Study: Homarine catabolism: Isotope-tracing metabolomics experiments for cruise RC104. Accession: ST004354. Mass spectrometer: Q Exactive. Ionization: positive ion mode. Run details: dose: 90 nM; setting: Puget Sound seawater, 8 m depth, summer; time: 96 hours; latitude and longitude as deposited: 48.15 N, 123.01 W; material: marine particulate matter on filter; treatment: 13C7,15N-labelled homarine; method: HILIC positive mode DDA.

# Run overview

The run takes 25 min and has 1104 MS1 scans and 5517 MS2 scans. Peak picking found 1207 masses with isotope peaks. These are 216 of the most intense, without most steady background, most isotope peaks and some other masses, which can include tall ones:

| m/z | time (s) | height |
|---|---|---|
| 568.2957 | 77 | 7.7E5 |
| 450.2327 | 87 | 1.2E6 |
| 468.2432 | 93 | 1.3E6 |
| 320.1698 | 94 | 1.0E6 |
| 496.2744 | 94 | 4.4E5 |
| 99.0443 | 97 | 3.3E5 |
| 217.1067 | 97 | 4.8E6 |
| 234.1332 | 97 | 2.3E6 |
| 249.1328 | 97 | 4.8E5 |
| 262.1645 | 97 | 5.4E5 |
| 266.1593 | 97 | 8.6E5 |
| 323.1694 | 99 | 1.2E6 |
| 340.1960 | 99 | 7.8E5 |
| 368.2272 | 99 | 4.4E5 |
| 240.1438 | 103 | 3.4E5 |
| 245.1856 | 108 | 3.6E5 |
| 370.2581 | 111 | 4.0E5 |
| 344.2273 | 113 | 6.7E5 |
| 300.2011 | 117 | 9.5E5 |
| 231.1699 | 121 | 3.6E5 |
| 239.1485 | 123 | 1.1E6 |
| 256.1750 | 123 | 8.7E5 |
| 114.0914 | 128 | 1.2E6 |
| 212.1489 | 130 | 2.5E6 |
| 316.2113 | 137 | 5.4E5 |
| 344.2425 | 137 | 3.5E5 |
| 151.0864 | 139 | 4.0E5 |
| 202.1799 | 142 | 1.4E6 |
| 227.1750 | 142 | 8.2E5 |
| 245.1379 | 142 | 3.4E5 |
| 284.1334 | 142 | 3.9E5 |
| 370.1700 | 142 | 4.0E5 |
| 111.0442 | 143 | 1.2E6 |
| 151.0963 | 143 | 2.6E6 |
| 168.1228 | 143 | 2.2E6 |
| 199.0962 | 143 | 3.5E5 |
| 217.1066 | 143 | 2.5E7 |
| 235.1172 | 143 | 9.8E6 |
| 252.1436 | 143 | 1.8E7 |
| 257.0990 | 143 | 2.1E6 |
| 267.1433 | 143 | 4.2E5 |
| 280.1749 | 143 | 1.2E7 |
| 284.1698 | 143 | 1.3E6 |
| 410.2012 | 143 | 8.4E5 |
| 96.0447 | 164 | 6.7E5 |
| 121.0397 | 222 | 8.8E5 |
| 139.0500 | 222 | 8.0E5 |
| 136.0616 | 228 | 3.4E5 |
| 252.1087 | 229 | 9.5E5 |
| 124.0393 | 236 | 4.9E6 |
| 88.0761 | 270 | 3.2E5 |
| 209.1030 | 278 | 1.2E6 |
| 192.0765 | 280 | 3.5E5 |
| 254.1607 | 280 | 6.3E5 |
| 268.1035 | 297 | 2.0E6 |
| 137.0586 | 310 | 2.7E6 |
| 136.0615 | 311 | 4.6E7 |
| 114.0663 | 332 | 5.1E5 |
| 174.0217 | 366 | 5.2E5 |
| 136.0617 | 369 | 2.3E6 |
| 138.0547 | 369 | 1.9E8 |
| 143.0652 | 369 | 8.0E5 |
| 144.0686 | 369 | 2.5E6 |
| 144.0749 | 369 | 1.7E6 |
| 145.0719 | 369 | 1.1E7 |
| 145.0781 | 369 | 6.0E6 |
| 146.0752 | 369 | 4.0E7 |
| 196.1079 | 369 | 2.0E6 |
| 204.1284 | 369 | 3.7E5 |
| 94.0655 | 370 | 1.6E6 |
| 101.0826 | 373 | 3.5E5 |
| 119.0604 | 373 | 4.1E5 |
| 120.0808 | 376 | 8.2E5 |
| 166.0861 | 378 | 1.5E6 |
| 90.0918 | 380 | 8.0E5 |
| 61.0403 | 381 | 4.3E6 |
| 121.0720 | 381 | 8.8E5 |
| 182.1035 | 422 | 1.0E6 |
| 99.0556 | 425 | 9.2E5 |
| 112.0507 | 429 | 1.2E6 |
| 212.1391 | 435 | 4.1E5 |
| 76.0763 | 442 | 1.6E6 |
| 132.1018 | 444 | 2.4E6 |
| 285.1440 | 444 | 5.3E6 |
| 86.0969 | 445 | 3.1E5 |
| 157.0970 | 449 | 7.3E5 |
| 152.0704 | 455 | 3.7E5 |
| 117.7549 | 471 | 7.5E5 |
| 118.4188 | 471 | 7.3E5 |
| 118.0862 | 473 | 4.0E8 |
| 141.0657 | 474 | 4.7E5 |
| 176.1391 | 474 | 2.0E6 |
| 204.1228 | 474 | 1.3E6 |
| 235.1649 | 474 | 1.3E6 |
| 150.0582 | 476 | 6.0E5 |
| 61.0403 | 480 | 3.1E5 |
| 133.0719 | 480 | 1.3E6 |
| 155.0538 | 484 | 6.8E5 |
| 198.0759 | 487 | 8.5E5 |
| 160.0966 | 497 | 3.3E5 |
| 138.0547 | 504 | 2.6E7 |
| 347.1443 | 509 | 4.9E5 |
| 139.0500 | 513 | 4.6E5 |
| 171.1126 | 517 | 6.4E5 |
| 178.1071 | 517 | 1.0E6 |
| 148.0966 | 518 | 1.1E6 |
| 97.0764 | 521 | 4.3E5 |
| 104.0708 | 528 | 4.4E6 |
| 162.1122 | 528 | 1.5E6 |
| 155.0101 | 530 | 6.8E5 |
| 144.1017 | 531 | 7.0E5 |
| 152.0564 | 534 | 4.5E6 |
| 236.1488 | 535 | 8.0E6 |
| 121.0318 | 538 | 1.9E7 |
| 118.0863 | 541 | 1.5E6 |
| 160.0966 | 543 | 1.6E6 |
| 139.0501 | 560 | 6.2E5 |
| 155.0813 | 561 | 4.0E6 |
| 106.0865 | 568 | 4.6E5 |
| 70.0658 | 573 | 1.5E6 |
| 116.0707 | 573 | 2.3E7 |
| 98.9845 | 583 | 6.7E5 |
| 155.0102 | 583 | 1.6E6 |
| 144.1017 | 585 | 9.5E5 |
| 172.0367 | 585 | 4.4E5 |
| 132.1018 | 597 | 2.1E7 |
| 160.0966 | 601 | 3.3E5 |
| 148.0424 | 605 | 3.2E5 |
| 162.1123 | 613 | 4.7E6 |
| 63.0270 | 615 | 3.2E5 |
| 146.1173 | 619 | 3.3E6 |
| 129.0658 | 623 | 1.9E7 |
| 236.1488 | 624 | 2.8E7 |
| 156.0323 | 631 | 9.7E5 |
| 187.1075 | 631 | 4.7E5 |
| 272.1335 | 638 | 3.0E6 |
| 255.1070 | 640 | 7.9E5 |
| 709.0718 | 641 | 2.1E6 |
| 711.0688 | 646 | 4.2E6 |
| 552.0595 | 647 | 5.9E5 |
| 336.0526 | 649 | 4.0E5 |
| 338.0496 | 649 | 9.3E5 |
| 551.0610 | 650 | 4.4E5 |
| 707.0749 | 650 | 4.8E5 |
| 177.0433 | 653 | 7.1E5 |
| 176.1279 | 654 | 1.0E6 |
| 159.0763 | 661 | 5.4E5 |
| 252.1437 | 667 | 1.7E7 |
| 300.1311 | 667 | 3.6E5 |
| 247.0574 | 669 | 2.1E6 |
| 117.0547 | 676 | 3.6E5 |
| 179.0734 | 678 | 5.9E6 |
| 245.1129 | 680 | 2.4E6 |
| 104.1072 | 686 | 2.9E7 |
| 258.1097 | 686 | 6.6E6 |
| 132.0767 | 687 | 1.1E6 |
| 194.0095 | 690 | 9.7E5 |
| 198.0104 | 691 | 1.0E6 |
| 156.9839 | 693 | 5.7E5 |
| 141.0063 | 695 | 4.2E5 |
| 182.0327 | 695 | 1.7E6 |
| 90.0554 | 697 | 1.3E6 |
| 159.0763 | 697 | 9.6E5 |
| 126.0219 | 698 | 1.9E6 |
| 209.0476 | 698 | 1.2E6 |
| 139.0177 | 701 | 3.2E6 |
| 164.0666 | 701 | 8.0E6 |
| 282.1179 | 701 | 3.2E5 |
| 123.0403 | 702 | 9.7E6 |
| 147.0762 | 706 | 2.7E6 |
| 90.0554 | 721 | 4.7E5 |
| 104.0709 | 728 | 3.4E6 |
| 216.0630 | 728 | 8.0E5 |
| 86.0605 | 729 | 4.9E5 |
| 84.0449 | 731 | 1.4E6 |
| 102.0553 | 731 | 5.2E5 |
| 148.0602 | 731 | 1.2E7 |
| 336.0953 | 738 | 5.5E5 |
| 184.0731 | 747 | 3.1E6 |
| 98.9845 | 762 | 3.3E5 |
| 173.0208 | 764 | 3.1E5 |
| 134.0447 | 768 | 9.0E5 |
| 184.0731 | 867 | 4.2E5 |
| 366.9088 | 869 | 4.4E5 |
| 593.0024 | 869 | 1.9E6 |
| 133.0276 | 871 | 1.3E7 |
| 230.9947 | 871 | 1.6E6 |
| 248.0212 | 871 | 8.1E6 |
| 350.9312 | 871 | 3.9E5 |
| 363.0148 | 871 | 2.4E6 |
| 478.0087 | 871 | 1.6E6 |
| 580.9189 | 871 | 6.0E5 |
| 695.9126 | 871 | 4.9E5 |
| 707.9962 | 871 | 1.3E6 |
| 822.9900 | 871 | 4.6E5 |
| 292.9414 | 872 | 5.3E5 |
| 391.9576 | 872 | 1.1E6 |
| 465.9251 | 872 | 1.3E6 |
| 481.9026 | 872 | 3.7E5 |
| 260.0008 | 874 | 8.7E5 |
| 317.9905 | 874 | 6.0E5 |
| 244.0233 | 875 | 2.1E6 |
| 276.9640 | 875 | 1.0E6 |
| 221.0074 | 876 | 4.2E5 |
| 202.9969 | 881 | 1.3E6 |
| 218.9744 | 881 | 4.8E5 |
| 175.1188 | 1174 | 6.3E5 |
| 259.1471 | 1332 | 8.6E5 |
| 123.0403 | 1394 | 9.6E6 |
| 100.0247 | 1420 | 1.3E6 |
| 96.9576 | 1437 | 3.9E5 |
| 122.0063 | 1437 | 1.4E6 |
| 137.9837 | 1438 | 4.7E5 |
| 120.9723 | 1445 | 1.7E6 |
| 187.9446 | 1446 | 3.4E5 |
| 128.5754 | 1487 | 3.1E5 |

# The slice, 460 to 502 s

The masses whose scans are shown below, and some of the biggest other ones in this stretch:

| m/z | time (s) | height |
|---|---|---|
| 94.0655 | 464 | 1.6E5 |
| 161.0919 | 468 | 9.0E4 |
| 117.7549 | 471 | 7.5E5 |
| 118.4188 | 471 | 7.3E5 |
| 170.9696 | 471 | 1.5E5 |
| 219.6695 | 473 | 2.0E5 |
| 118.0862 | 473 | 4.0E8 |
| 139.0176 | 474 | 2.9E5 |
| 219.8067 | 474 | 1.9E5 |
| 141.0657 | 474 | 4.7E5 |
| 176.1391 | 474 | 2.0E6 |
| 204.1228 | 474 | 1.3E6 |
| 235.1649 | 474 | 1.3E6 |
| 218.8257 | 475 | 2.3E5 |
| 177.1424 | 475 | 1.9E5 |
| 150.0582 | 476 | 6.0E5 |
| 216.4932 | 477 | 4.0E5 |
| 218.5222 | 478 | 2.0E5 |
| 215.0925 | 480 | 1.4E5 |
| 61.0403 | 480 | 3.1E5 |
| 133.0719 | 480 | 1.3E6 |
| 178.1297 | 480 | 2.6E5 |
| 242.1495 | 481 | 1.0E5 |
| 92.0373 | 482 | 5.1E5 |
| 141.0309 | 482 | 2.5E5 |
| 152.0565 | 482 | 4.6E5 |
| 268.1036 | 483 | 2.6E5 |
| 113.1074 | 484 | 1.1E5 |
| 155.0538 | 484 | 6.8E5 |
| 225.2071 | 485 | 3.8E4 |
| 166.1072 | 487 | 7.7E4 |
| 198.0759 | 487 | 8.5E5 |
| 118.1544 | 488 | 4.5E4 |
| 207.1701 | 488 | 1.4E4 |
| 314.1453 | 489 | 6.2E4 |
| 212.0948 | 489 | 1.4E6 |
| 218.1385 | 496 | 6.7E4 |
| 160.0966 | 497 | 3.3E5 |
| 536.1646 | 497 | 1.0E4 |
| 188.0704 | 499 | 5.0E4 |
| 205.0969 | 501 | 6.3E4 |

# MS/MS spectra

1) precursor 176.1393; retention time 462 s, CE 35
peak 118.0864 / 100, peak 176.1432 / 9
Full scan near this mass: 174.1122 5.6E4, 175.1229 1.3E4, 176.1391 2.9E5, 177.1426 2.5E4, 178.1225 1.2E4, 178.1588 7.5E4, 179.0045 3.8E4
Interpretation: The ion is C7H18N3O2+. A better scan would help confirm this. Confidence 0.95.
Assigned peaks:
- 118.0864 = C5H12NO2+ (C2H6N2 lost)

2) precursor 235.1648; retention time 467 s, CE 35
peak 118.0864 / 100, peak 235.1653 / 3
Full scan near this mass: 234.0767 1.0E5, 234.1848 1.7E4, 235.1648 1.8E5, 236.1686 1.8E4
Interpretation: The ion is C10H23N2O4+. A better scan would help confirm this. Confidence 0.95.
Assigned peaks:
- 235.1653 = C10H23N2O4+ (precursor)
- 118.0864 = C5H12NO2+

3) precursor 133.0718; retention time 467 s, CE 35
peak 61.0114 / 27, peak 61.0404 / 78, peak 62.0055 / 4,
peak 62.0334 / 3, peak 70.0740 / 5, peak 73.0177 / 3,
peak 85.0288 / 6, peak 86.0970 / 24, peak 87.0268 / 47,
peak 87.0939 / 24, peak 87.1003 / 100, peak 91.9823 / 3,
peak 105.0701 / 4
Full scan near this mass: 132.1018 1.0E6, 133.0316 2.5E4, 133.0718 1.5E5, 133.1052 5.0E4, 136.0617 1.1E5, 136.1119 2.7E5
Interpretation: The ion is C3H9N4O2+. Much of the strong signal is not assigned to this ion.

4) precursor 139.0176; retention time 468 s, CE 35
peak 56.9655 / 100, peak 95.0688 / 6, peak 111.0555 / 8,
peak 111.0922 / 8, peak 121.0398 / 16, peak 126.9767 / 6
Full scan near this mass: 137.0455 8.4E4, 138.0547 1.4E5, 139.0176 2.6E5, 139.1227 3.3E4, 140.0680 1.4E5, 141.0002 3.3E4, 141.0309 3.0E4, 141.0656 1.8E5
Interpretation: Reads as calcium adduct ion (CaC4H7N2O+). A better scan would help confirm this. Confidence 0.90.

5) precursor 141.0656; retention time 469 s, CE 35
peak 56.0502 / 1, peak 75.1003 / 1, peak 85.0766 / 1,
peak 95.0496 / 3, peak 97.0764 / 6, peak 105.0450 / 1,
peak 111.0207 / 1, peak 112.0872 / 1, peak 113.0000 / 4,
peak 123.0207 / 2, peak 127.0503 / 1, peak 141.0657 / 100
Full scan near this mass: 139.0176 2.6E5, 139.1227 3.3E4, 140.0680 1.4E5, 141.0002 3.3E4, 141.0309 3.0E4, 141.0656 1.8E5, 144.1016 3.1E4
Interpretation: C6H9N2O2+; most likely C6H8N2O2 as [M+H]+. No structure assigned.

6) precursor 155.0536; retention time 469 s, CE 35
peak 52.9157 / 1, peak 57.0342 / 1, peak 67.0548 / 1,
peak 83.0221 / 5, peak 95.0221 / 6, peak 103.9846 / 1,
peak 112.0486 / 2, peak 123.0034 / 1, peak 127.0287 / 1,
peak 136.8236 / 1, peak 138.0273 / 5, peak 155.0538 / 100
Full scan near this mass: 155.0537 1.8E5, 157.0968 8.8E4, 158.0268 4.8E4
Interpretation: [M+Na]+ of C3H8N4O2, probably methylenediurea, NC(=O)NCNC(N)=O. Confidence 0.74. Likely class: Organic carbonic acids and derivatives.
Structure candidates for C3H8N4O2 [M+Na]+, most likely first:
- methylenediurea, NC(=O)NCNC(N)=O: 74%
- not listed: 26%
Assigned peaks:
- 155.0538 = C3H8N4NaO2+ (precursor)
- 138.0273 = C3H5N3NaO2+ (NH3 lost)
- 95.0221 = C2H4N2NaO+ (CH4N2O lost)

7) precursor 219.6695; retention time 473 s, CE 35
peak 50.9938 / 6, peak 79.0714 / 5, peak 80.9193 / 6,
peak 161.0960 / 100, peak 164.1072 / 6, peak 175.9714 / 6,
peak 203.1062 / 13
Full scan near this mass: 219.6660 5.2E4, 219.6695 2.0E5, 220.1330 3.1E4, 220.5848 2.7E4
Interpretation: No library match. No formula scored well.

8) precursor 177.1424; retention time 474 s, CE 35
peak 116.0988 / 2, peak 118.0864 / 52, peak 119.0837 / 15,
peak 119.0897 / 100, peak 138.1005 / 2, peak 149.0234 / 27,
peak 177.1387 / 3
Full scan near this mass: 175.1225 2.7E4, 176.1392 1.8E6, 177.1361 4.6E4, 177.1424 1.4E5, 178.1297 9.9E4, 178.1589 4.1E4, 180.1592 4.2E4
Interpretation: The ion is C7H18N3O2+. The selected precursor is its M+1 isotope peak.

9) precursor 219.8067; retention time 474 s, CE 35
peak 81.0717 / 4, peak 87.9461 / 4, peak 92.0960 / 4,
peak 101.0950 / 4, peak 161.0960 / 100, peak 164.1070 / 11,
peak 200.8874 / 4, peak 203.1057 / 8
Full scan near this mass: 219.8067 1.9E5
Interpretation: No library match. No formula scored well.

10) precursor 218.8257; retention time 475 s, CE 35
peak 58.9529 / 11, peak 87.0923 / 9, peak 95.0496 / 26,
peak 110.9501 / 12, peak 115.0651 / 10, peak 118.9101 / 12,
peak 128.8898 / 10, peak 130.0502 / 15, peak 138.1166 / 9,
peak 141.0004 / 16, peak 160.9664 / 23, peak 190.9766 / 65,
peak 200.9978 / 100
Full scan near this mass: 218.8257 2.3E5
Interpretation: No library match. No formula scored well.

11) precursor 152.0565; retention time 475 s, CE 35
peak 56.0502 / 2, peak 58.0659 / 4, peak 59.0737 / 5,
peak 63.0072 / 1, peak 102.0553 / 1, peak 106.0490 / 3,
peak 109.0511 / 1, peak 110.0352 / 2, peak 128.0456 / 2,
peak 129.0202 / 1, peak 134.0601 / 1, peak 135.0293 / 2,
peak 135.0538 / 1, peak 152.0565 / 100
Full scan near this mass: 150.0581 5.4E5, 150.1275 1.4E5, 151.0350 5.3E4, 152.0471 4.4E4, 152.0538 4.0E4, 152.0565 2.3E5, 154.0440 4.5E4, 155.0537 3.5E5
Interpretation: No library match. No formula scored well. Precursor loses NH3 to 135.0293, HNCO to 109.0511. Small ions: 110.0352 C4H4N3O+, 109.0511 C4H5N4+, 102.0553 C4H8NO2+.

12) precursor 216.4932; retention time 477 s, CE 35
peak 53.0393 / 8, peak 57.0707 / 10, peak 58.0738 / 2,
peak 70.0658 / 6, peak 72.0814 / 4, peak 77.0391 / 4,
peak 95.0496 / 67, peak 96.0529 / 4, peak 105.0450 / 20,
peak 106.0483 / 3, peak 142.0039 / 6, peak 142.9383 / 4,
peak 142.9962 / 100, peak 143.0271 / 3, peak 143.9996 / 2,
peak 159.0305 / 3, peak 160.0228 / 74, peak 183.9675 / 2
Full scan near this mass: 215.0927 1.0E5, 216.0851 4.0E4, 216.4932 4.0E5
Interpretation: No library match. No formula scored well.

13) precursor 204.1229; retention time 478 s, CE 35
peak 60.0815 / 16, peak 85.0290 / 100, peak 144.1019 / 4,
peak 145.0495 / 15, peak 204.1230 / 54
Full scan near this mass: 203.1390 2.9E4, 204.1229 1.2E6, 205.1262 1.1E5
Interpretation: The ion is C9H18NO4+. Confidence 1.00. Likely class: Carboxylic acids and derivatives.
Assigned peaks:
- 204.1230 = C9H18NO4+ (precursor)
- 145.0495 = C6H9O4+ (C3H9N lost)
- 85.0290 = C4H5O2+
- 60.0815 = C3H10N+

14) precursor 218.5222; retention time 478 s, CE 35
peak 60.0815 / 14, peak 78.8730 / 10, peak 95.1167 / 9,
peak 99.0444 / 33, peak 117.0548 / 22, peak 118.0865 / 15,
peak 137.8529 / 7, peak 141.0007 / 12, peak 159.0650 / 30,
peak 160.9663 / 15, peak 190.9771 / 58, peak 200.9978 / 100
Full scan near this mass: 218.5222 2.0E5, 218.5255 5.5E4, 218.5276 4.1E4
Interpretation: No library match. No formula scored well.

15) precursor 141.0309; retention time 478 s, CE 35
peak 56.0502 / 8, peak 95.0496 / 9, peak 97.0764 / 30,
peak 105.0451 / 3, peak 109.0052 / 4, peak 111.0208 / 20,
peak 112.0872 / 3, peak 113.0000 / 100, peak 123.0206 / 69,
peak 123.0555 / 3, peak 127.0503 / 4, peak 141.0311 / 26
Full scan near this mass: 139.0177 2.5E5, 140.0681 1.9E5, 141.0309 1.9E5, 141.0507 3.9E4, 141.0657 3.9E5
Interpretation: C3H10O4P+; most likely C3H9O4P as [M+H]+. No structure assigned. Confidence 0.73. Likely class: Organic phosphonic acids and derivatives. The spectrum may be mixed.
Structure candidates for C3H9O4P [M+H]+, most likely first:
- 2-hydroxyethyl(methoxy)phosphinic acid, COP(=O)(O)CCO: 43%
- not listed: 57%
Assigned peaks:
- 141.0311 = C3H10O4P+ (precursor)
- 123.0206 = C3H8O3P+ (H2O lost)
- 113.0000 = CH6O4P+ (C2H4 lost)
- 111.0208 = C2H8O3P+ (CH2O lost)
- 109.0052 = C2H6O3P+ (CH4O lost)

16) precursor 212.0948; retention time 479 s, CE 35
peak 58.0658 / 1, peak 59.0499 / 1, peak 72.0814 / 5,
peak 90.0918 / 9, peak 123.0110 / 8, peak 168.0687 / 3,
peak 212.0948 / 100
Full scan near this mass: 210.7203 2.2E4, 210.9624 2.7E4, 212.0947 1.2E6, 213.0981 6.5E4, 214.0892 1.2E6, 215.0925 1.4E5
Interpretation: The ion is C7H18NO4S+. Confidence 1.00.
Assigned peaks:
- 212.0948 = C7H18NO4S+ (precursor)
- 168.0687 = C5H14NO3S+ (C2H4O lost)
- 123.0110 = C3H7O3S+ (C4H11NO lost)
- 90.0918 = C4H12NO+
- 72.0814 = C4H10N+
- 59.0499 = C3H7O+
- 58.0658 = C3H8N+

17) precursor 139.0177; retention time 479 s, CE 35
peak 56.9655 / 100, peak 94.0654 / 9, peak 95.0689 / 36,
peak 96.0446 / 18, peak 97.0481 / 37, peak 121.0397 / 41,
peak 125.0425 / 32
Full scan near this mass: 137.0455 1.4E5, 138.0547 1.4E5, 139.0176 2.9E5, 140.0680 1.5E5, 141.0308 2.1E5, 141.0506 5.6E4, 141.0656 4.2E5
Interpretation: Reads as calcium adduct ion (CaC4H7N2O+). A better scan would help confirm this. Confidence 0.90.

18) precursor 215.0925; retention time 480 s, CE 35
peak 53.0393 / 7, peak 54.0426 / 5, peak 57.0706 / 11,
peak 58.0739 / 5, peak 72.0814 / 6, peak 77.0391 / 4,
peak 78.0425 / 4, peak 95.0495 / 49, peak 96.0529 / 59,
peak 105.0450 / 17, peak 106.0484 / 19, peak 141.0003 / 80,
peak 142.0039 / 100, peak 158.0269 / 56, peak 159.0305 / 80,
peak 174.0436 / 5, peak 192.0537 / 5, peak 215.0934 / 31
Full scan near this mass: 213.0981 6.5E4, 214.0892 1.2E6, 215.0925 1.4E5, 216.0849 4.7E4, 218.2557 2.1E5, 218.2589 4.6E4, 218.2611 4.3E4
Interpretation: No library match. No formula scored well. Precursor loses C4H8 to 159.0305. Small ions: 105.0450 C6H5N2+, 95.0495 C6H7O+, 72.0814 C4H10N+.

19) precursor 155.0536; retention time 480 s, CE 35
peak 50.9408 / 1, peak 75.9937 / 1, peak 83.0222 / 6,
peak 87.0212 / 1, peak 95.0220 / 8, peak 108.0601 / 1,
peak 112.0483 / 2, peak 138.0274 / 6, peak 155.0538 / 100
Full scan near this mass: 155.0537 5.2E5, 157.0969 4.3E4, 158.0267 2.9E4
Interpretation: [M+Na]+ of C3H8N4O2, probably methylenediurea, NC(=O)NCNC(N)=O. Confidence 0.77. Likely class: Organic carbonic acids and derivatives.
Structure candidates for C3H8N4O2 [M+Na]+, most likely first:
- methylenediurea, NC(=O)NCNC(N)=O: 77%
- not listed: 23%
Assigned peaks:
- 155.0538 = C3H8N4NaO2+ (precursor)
- 138.0274 = C3H5N3NaO2+ (NH3 lost)
- 95.0220 = C2H4N2NaO+ (CH4N2O lost)

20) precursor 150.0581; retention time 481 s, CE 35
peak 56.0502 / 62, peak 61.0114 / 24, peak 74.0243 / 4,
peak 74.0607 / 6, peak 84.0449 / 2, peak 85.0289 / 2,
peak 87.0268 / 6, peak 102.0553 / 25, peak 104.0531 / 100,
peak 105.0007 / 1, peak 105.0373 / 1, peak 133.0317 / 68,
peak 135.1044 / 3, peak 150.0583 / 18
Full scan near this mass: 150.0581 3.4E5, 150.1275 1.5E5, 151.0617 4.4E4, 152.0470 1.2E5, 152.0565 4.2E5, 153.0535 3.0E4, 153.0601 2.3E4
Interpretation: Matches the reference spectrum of Methionine. Formula C5H11NO2S, ion [M+H]+, structure CSCCC(N)C(=O)O. No standard was run, so an isomer is possible.
Assigned peaks:
- 150.0583 = C5H12NO2S+ (precursor)
- 133.0317 = C5H9O2S+ (NH3 lost)
- 105.0373 = C4H9OS+ (CH3NO lost)
- 105.0007 = C3H5O2S+ (C2H7N lost)
- 104.0531 = C4H10NS+ (CH2O2 lost)
- 102.0553 = C4H8NO2+ (CH4S lost)
- 87.0268 = C4H7S+ (CH5NO2 lost)
- 85.0289 = C4H5O2+
- 84.0449 = C4H6NO+
- 74.0607 = C3H8NO+ (C2H4OS lost)
- 74.0243 = C2H4NO2+ (C3H8S lost)
- 61.0114 = C2H5S+ (C3H7NO2 lost)
- 56.0502 = C3H6N+ (C2H6O2S lost)

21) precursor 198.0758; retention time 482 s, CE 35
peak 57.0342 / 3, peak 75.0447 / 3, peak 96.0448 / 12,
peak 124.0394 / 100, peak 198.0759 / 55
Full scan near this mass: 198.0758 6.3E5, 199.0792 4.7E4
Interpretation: The ion is C9H12NO4+. May be an in-source fragment. Confidence 0.99.
Assigned peaks:
- 198.0759 = C9H12NO4+ (precursor)
- 124.0394 = C6H6NO2+ (C3H6O2 lost)
- 96.0448 = C5H6NO+

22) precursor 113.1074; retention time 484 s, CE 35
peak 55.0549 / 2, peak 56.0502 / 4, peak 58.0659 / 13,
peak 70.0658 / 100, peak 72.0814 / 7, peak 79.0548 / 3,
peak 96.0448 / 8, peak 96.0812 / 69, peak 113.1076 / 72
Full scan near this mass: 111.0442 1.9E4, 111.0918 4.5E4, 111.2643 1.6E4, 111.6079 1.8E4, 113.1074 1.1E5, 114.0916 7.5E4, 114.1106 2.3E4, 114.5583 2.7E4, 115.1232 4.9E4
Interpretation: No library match. No formula scored well. Precursor loses NH3 to 96.0812. Small ions: 96.0812 C6H10N+, 72.0814 C4H10N+, 70.0658 C4H8N+. Possible markers: 70.0658 (proline immonium).

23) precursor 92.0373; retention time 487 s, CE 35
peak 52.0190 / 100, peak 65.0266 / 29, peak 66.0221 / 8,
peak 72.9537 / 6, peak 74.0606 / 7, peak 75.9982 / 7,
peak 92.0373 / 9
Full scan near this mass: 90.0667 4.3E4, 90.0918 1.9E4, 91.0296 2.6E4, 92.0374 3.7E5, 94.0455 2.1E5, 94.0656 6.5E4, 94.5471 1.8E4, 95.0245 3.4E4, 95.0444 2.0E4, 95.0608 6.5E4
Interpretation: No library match. No formula scored well. Precursor loses HCN to 65.0266.

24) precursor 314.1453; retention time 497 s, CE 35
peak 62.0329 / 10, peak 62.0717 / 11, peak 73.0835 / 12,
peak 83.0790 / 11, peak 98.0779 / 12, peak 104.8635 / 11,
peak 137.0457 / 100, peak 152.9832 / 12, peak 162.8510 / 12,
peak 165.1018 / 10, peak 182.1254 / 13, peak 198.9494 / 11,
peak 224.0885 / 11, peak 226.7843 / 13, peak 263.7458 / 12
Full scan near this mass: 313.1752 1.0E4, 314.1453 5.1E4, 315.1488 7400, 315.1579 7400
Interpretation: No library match. Tentative formulas, best first: C12H20N5O5+, score 0.17. Small ions: 137.0457 C5H5N4O+.

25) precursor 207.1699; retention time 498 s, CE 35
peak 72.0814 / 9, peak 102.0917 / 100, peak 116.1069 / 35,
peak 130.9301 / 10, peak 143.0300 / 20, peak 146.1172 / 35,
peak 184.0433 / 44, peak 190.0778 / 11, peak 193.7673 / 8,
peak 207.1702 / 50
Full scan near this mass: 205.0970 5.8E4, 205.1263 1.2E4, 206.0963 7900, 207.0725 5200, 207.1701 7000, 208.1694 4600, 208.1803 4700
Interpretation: The ion is C9H23N2O3+. Confidence 0.93. Likely class: Organonitrogen compounds.
Assigned peaks:
- 207.1702 = C9H23N2O3+ (precursor)
- 146.1172 = C7H16NO2+ (C2H7NO lost)
- 116.1069 = C6H14NO+ (C3H9NO2 lost)
- 102.0917 = C5H12NO+
- 72.0814 = C4H10N+

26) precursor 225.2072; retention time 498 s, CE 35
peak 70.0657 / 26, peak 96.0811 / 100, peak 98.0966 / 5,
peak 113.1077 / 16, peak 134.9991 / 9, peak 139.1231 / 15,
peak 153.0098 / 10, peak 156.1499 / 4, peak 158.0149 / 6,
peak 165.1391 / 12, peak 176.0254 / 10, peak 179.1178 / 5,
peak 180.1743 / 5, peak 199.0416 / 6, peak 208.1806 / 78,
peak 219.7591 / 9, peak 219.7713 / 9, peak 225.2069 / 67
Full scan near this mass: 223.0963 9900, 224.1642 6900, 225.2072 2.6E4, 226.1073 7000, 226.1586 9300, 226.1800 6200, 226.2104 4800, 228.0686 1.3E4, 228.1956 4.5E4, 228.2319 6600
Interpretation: C12H25N4+; most likely C12H24N4 as [M+H]+. No structure assigned. Confidence 0.90.
Structure candidates for C12H24N4 [M+H]+, most likely first:
- CC1CC2NC(C)NC3NC(C)CC(N1)C23: 14%
- 5,12-dimethyl-1,4,8,11-tetrazacyclotetradeca-4,11-diene, CC1=NCCNCCC(C)=NCCNCC1: 10%
- CC1CC2NC(C)CC3NC(C)CC(N1)N32: 4%
- not listed: 72%
Assigned peaks:
- 225.2069 = C12H25N4+ (precursor)
- 208.1806 = C12H22N3+ (NH3 lost)
- 165.1391 = C10H17N2+ (C2H8N2 lost)
- 156.1499 = C8H18N3+ (C4H7N lost)
- 139.1231 = C8H15N2+ (C4H10N2 lost)
- 113.1077 = C6H13N2+
- 98.0966 = C6H12N+
- 96.0811 = C6H10N+
- 70.0657 = C4H8N+

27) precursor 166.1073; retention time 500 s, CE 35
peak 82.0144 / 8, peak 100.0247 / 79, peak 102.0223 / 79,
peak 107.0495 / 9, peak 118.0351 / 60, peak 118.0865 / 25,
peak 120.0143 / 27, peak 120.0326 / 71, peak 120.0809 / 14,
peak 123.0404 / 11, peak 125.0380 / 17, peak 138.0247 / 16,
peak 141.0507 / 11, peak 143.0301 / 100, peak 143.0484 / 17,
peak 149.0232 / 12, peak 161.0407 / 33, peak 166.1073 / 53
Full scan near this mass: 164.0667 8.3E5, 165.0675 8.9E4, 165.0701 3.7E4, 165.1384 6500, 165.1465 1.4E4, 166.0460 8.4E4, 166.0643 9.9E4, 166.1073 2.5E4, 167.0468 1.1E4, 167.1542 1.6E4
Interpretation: Ion formula probably C6H16NO4+. The call may need more than this one scan. Much of the strong signal is not assigned to this ion. The spectrum may be mixed.

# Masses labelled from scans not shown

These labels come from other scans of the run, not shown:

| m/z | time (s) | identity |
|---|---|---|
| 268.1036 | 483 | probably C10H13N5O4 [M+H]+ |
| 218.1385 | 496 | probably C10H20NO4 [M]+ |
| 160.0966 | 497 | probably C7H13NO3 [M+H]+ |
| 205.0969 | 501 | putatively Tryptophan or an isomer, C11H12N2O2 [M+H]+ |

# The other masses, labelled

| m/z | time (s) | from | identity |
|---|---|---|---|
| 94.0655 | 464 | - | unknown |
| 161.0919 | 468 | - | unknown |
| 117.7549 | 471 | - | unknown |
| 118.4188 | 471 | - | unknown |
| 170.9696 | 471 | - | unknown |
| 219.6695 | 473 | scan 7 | unknown |
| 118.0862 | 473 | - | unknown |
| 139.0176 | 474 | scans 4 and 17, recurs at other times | probably a calcium adduct ion (perhaps background, or a peak's tail) |
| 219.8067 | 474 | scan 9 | unknown |
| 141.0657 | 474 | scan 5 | probably C6H8N2O2 [M+H]+ |
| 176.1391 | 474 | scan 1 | probably C7H18N3O2+ |
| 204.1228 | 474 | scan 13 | C9H18NO4+ |
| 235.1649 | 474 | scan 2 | probably C10H23N2O4+ |
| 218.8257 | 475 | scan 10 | unknown |
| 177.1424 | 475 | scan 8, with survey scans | probably an isotope peak of 176.1391 |
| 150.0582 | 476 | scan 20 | putatively Methionine, C5H11NO2S [M+H]+ |
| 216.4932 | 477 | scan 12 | unknown |
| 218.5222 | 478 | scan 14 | unknown |
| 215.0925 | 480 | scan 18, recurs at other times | unknown (perhaps background, or a peak's tail) |
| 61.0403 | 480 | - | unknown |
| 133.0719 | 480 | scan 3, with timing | probably [M+H]+ of the molecule that gives 155.0538 (likely methylenediurea) |
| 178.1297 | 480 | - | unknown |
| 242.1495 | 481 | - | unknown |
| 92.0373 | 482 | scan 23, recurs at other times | unknown (perhaps background, or a peak's tail) |
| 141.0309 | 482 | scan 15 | probably C3H9O4P [M+H]+ (the spectrum may be mixed) |
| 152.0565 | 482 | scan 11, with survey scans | probably an isotope peak of 150.0582 |
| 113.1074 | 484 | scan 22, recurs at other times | unknown (perhaps background, or a peak's tail) |
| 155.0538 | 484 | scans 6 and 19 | likely methylenediurea, C3H8N4O2 [M+Na]+ |
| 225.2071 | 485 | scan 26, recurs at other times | probably C12H24N4 [M+H]+ (perhaps background, or a peak's tail) |
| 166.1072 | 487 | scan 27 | tentatively C6H16NO4+ (the spectrum may be mixed) |
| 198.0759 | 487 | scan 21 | C9H12NO4+ |
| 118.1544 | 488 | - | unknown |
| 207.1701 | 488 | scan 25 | C9H23N2O3+ |
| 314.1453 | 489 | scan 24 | unknown |
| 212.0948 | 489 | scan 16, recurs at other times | C7H18NO4S+ (perhaps background, or a peak's tail) |
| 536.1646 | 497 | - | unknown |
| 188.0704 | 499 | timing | probably [M+H-NH3]+ of the molecule that gives 205.0969 (putatively Tryptophan or an isomer) |

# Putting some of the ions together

- At 484 s, 2 masses probably come from one molecule, likely methylenediurea (C3H8N4O2): 155.0538 [M+Na]+ and 133.0719 [M+H]+.
- At 501 s, 2 masses probably come from one molecule, putatively Tryptophan or an isomer (C11H12N2O2): 205.0969 [M+H]+ and 188.0704 [M+H-NH3]+.